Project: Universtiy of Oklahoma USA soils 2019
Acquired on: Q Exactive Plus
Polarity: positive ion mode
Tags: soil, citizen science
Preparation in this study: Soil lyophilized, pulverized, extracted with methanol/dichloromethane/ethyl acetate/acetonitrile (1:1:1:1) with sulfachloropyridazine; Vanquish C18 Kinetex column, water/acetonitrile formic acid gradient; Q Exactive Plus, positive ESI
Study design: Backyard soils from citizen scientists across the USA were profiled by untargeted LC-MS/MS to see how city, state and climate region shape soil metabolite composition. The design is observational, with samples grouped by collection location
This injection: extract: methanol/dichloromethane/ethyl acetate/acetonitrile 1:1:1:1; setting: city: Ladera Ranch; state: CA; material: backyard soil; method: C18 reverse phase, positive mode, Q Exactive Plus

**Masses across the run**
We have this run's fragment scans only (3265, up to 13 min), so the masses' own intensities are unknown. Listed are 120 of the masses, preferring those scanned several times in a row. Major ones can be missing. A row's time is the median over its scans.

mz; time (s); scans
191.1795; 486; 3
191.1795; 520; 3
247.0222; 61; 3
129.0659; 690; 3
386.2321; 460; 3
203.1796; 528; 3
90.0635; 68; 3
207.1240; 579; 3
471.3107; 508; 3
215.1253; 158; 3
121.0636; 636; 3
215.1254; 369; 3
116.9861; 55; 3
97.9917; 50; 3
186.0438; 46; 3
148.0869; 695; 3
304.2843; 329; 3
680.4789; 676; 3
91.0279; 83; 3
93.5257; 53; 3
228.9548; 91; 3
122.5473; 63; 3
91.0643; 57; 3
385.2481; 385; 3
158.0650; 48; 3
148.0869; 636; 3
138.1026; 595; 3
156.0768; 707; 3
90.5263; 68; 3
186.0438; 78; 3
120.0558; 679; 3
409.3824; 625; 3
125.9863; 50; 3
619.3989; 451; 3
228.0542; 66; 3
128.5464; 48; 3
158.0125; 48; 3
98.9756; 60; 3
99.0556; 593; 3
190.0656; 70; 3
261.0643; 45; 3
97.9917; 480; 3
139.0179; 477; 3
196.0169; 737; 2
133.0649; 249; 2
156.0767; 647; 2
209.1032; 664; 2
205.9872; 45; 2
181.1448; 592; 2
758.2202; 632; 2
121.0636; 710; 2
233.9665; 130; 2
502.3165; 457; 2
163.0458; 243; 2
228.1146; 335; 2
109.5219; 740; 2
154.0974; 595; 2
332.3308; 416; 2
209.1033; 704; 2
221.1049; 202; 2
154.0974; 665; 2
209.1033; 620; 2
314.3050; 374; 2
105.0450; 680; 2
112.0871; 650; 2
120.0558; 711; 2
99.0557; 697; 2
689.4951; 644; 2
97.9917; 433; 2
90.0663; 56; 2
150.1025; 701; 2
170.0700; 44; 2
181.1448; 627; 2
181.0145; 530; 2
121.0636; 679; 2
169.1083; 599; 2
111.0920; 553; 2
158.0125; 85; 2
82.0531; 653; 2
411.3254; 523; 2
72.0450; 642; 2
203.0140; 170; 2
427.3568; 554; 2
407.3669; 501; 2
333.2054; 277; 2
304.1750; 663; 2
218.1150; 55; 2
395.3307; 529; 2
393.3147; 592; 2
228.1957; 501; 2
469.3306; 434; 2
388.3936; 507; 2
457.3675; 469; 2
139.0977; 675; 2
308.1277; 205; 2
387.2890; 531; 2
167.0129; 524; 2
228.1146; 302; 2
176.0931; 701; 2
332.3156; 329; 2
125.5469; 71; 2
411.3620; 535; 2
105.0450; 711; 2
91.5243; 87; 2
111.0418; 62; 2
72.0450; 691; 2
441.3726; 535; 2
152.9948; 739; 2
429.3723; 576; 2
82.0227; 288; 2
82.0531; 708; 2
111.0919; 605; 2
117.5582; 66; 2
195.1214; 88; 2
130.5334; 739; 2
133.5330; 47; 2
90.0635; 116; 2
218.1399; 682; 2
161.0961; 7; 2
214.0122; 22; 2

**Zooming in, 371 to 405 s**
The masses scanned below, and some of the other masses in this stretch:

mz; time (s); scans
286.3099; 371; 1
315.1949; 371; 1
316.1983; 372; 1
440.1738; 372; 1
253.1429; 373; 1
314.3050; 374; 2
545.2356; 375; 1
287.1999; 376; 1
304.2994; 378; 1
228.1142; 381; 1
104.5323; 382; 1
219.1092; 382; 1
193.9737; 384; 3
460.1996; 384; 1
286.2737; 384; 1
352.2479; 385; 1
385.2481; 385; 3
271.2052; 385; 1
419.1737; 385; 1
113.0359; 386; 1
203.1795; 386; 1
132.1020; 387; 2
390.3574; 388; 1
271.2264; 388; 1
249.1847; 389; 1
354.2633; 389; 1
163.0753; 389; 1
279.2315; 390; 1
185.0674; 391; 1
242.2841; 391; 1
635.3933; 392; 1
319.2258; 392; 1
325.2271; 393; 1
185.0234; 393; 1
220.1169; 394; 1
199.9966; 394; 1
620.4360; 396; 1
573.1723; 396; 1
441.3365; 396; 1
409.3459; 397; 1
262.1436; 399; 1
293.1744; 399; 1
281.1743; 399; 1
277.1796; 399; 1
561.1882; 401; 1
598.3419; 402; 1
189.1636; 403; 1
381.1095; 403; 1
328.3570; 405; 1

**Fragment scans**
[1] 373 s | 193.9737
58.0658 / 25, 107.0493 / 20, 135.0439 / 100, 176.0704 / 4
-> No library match. No confident formula.

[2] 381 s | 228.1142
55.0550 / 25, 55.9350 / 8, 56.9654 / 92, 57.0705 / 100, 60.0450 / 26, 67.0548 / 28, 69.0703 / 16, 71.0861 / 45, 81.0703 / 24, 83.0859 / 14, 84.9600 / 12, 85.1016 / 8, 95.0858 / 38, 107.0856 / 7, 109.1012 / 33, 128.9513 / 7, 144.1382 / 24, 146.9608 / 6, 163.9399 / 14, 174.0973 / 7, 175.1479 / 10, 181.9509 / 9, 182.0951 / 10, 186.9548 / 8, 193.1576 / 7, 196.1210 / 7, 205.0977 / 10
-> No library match. No confident formula. Low-mass fragments fit 109.1012 C8H13+, 95.0858 C7H11+, 71.0861 C5H11+, 67.0548 C5H7+, 57.0705 C4H9+.

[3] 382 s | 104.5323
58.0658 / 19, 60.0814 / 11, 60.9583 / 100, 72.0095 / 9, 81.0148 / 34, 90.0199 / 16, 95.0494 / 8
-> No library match. No confident formula.

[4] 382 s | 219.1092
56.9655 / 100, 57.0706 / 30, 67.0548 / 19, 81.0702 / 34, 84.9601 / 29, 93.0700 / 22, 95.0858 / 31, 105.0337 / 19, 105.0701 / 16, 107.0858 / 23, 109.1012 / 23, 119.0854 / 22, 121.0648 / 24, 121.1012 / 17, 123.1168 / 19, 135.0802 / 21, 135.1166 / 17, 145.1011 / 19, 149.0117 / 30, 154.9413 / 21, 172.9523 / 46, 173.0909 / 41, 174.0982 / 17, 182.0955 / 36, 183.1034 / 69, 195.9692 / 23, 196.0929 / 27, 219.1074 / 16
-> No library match. No confident formula. Low-mass fragments fit 121.0648 C8H9O+, 109.1012 C8H13+, 95.0858 C7H11+, 81.0702 C6H9+, 57.0706 C4H9+.

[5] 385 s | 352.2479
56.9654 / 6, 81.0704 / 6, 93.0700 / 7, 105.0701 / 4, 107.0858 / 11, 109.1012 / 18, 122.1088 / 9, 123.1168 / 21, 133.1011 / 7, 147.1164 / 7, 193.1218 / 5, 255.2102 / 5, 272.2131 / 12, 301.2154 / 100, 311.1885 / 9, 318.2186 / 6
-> Assigned ions: 123.1168 C9H15+, 109.1012 C8H13+, 107.0858 C8H11+. Tentative composition C20H34NO4+.

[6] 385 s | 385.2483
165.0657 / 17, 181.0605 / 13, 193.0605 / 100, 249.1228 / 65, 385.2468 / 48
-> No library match. Ranked ion formulas (unconfirmed): C23H33N2O3+, score 0.89. Top candidate: [M+H]+ of C23H32N2O3.

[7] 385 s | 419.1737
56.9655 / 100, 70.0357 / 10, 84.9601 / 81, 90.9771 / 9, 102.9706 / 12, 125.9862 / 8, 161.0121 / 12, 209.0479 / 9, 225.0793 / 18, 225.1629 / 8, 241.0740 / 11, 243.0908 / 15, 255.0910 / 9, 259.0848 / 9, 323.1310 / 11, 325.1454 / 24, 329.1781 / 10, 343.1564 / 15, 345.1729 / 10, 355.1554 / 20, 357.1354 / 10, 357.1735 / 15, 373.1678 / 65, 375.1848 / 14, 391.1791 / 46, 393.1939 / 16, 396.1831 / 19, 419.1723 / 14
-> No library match. No confident formula. Neutral losses: CO to 391.1791, CO2 to 375.1848, CH2O2 to 373.1678.

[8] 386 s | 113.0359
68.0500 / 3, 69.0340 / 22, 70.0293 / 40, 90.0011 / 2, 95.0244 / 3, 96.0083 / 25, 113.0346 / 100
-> Tentatively Uracil, O=c1cc[nH]c(=O)[nH]1 (C4H4N2O2, [M+H]+).
Structure candidates for C4H4N2O2 [M+H]+, most likely first:
  Uracil, O=c1cc[nH]c(=O)[nH]1 (0.52)
  something else (0.48)

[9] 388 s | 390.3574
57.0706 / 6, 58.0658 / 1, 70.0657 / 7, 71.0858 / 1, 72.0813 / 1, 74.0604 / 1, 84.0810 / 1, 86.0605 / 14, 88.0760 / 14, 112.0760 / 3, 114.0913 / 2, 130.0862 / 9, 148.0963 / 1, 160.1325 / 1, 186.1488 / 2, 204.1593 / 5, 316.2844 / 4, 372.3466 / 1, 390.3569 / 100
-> The ion is C22H48NO4+.

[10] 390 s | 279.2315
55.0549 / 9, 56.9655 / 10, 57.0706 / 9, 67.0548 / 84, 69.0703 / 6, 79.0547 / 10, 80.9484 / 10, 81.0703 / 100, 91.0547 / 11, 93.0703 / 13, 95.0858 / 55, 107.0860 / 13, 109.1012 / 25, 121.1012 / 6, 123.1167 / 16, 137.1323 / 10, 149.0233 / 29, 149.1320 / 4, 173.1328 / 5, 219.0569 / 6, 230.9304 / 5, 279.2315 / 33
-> The ion is C18H31O2+. Likely class: Fatty Acyls.

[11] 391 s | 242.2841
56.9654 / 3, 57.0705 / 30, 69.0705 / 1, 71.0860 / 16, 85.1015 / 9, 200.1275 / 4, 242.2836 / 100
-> The ion is C16H36N+. Likely class: Organonitrogen compounds.

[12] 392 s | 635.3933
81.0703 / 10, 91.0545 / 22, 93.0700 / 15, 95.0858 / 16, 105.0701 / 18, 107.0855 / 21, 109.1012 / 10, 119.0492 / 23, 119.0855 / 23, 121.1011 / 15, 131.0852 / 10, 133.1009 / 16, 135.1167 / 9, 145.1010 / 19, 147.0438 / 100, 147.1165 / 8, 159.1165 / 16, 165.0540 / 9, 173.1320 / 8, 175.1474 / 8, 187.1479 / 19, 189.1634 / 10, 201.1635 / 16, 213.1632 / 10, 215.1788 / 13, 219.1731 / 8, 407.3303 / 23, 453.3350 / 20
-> Fragment formulas: 147.0438 C9H7O2+, 119.0855 C9H11+, 119.0492 C8H7O+. Likely formula C39H54O7 ([M+H]+, ion C39H55O7+).
Structure candidates for C39H54O7 [M+H]+, most likely first:
  3-O-trans-p-coumaroyltormentic acid, CC1CCC2(C(=O)O)CCC3(C)C(=CCC4C5(C)CC(O)C(OC(=O)C=Cc6ccc(O)cc6)C(C)(C)C5CCC43C)C2C1(C)O (0.17)
  3-O-Coumaroylarjunolic acid, CC1(C)CCC2(C(=O)O)CCC3(C)C(=CCC4C5(C)CC(O)C(OC(=O)C=Cc6ccc(O)cc6)C(C)(CO)C5CCC43C)C2C1 (0.04)
  CC1(C)CCC2(C(=O)O)CCC3(C)C(=CCC4C5(C)CC(O)C(O)C(C)(COC(=O)C=Cc6ccc(O)cc6)C5CCC43C)C2C1 (0.04)
  3-O-Coumaroylasiatic acid, CC1CCC2(C(=O)O)CCC3(C)C(=CCC4C5(C)CC(O)C(OC(=O)C=Cc6ccc(O)cc6)C(C)(CO)C5CCC43C)C2C1C (0.03)
  something else (0.72)

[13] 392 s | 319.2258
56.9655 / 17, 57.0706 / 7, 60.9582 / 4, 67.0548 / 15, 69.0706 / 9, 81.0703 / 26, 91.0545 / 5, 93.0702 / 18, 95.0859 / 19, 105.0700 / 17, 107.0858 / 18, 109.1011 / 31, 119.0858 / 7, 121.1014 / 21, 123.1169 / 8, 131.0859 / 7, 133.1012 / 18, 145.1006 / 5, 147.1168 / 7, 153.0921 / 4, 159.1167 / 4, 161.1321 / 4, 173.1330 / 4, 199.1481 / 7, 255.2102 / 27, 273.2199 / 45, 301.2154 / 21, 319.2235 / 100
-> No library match. No confident formula. Neutral losses: H2O to 301.2154, CH2O2 to 273.2199, CH2O2 + H2O to 255.2102. Low-mass fragments fit 121.1014 C9H13+, 109.1011 C8H13+, 107.0858 C8H11+, 95.0859 C7H11+, 81.0703 C6H9+.

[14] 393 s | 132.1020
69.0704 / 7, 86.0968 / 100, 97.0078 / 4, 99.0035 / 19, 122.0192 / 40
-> Likely formula C6H13NO2 ([M+H]+, ion C6H14NO2+). Likely class: Carboxylic acids and derivatives.
Structure candidates for C6H13NO2 [M+H]+, most likely first:
  Leucine, CC(C)CC(N)C(=O)O (0.30)
  Isoleucine, CCC(C)C(N)C(=O)O (0.13)
  Norleucine, CCCCC(N)C(=O)O (0.03)
  something else (0.54)

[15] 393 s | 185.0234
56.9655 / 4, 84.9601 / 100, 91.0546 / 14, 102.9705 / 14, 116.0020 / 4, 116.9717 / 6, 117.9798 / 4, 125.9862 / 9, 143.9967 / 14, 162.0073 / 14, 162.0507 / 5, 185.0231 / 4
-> Reads as calcium adduct ion (CaC5H9N2O3+). A better scan would help confirm this.

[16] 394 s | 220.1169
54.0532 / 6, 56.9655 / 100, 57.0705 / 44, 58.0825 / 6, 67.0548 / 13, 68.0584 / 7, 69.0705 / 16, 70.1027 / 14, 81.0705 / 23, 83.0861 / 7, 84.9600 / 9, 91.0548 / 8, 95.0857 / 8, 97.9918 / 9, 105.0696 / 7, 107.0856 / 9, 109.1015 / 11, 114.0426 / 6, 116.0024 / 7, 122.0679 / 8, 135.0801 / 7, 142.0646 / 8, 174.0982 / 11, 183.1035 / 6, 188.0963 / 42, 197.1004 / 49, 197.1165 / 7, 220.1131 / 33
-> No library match. No confident formula. Low-mass fragments fit 109.1015 C8H13+, 81.0705 C6H9+, 69.0705 C5H9+, 67.0548 C5H7+, 57.0705 C4H9+.

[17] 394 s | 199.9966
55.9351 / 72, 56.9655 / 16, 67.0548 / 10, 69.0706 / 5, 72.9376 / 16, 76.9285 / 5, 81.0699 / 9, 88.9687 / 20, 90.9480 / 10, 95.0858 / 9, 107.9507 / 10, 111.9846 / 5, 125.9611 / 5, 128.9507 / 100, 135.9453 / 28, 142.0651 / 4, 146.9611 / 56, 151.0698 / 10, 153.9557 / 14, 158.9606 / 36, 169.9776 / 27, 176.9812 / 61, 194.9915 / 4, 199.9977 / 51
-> Likely inorganic or metal-containing ion.

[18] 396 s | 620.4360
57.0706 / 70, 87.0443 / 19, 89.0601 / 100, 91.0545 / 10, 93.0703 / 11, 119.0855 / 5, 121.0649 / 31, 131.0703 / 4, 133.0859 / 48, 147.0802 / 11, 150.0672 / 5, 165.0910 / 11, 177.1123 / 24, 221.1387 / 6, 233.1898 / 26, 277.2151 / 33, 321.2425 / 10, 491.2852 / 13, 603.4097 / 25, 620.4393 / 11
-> Fragments: 133.0859 C6H13O3+, 121.0649 C8H9O+, 89.0601 C4H9O2+, 57.0706 C4H9+. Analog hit: Nonoxynol-9 | CCCCCCCCCc1ccc(OCCOCCOCCOCCOCCOCCOCCOCCOCCO)cc1 | [M+NH4]+ | delta -14.0157 | -CH2. Ion C32H62NO10+, neutral C32H58O10. Reads as one CH2 fewer (demethylated form or lower homolog). Treat the relationship as a lead only.

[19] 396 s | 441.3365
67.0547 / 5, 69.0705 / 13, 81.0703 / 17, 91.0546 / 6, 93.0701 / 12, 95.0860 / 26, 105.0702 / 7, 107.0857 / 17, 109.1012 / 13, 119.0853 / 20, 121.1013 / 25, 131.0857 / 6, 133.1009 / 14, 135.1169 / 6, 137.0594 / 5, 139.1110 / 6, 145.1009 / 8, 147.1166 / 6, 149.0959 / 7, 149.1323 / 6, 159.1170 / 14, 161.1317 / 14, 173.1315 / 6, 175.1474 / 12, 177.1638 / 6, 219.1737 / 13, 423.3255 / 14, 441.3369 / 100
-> Peaks explained: 121.1013 C9H13+, 119.0853 C9H11+, 95.0860 C7H11+. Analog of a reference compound (CC(=CCCC(C)C1CCC2(C)C3=CCC4C(C)(C)C(=O)CCC4(C)C3CCC12C)C(=O)O); mass difference -14.0157, -CH2. Formula C29H44O3, [M+H]+. Suggests one CH2 fewer (demethylated form or lower homolog). The formula is firmer than the structure.

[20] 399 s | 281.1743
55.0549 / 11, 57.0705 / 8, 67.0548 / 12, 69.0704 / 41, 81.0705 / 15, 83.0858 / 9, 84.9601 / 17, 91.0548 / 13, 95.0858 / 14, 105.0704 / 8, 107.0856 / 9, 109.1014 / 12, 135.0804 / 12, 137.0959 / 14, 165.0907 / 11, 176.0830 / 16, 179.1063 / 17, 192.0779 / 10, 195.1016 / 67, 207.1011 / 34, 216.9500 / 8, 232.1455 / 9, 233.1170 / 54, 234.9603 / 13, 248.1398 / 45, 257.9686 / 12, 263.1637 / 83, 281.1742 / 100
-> The ion is C16H25O4+.
Structure candidates for C16H24O4 [M+H]+, most likely first:
  Torquatone, COc1c(C)c(OC)c(C(=O)CC(C)C)c(OC)c1C (0.09)
  COc1cc2c(c(OC)c1OC)CCC(C)(C)CC2O (0.05)
  something else (0.86)

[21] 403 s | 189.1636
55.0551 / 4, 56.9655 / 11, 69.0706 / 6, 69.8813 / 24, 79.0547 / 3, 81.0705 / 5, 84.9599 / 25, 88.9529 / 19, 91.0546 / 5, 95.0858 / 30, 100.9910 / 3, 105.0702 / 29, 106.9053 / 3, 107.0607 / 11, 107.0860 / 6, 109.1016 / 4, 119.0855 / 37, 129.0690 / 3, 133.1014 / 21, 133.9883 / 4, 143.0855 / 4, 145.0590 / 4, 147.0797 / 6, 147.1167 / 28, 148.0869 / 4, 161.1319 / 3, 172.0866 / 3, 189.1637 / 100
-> The ion is C14H21+.

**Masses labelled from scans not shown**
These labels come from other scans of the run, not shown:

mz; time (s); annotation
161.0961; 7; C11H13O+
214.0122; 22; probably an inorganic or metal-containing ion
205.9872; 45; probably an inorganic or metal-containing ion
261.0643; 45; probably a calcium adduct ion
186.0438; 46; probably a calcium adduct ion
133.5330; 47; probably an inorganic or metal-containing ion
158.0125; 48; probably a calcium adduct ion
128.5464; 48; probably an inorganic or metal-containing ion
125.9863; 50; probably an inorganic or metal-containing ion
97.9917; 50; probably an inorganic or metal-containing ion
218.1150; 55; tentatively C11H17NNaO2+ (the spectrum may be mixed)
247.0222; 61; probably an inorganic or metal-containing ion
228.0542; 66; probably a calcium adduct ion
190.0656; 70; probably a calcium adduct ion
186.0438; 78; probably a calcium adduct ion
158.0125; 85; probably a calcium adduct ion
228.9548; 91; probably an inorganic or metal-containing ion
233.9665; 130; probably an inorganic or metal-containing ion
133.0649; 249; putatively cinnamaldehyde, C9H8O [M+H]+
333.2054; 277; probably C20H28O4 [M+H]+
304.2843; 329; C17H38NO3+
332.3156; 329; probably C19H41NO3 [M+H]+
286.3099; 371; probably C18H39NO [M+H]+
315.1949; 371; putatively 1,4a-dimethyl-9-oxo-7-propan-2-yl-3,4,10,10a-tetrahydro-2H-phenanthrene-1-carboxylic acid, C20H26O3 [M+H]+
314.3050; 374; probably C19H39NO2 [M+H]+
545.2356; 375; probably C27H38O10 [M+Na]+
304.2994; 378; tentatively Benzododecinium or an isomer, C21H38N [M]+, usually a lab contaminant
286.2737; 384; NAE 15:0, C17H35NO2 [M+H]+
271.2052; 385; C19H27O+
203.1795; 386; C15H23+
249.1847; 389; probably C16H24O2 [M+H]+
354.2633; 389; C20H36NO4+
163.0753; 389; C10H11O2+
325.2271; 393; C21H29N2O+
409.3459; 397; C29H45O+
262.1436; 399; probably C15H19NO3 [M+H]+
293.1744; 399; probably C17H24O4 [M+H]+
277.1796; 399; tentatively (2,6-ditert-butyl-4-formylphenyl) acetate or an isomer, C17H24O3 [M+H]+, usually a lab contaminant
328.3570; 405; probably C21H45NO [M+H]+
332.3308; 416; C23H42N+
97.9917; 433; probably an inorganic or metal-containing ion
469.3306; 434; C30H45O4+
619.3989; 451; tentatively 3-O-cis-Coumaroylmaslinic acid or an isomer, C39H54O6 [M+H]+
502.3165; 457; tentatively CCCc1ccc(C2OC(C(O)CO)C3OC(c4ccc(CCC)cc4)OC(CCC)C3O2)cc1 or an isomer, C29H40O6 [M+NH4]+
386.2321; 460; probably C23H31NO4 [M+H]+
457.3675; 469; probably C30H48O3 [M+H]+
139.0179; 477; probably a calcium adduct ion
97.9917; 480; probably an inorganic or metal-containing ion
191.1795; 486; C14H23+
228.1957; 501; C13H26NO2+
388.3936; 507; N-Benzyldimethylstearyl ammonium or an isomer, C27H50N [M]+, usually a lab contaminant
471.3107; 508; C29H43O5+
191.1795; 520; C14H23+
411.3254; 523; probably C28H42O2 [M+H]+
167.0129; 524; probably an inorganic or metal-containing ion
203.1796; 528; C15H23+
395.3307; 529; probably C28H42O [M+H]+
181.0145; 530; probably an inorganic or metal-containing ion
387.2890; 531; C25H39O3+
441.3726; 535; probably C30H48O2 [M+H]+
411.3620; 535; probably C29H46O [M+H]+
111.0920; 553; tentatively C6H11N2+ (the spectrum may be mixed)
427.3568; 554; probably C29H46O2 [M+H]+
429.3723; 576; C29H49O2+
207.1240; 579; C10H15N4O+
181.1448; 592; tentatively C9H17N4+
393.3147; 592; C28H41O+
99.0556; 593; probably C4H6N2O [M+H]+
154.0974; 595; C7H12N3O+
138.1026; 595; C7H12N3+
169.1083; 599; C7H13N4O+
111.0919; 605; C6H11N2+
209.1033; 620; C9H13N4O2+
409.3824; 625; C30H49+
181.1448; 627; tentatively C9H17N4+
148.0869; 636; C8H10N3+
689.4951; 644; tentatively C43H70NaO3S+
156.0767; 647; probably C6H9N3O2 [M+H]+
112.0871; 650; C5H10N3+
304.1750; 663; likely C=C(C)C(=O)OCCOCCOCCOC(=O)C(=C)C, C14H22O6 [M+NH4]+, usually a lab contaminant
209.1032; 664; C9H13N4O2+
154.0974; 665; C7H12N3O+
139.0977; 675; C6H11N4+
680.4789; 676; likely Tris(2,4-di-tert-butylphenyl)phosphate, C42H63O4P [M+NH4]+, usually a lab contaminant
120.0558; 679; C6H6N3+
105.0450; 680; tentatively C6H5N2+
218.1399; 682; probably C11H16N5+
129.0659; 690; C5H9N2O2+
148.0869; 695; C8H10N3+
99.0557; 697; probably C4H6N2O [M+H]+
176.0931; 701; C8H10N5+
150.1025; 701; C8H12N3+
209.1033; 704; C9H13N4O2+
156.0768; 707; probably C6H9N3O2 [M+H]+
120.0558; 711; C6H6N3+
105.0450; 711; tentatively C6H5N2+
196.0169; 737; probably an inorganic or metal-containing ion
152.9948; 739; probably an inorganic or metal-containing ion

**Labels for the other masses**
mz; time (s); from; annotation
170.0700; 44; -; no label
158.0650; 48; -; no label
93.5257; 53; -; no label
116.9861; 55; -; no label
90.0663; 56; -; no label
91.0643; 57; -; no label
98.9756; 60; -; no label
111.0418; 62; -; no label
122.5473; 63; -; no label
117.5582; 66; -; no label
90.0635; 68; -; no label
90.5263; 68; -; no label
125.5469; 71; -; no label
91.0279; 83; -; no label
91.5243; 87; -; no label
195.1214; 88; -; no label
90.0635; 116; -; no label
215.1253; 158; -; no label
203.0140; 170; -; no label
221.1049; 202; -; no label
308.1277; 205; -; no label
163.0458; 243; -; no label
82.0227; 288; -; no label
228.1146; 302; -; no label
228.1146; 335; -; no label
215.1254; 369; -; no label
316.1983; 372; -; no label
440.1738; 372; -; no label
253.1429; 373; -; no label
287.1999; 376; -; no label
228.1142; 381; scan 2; no label
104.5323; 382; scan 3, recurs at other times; no label (perhaps background, or a peak's tail)
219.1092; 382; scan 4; no label
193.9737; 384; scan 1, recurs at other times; no label (perhaps background, or a peak's tail)
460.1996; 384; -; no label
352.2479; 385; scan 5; tentatively C20H34NO4+
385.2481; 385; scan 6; no label
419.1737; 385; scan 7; no label
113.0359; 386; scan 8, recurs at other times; tentatively Uracil, C4H4N2O2 [M+H]+ (perhaps background, or a peak's tail)
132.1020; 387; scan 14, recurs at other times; probably C6H13NO2 [M+H]+ (perhaps background, or a peak's tail)
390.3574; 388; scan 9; C22H48NO4+
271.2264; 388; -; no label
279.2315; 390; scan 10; C18H31O2+
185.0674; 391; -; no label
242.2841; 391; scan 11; C16H36N+
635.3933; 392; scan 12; probably C39H54O7 [M+H]+
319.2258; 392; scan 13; no label
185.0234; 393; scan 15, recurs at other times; probably a calcium adduct ion (perhaps background, or a peak's tail)
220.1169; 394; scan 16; no label
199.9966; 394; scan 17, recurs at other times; probably an inorganic or metal-containing ion (perhaps background, or a peak's tail)
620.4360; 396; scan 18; probably C32H58O10 [M+NH4]+
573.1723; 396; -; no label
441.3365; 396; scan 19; probably C29H44O3 [M+H]+
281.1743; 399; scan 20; C16H25O4+
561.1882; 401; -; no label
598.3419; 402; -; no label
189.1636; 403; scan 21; C14H21+
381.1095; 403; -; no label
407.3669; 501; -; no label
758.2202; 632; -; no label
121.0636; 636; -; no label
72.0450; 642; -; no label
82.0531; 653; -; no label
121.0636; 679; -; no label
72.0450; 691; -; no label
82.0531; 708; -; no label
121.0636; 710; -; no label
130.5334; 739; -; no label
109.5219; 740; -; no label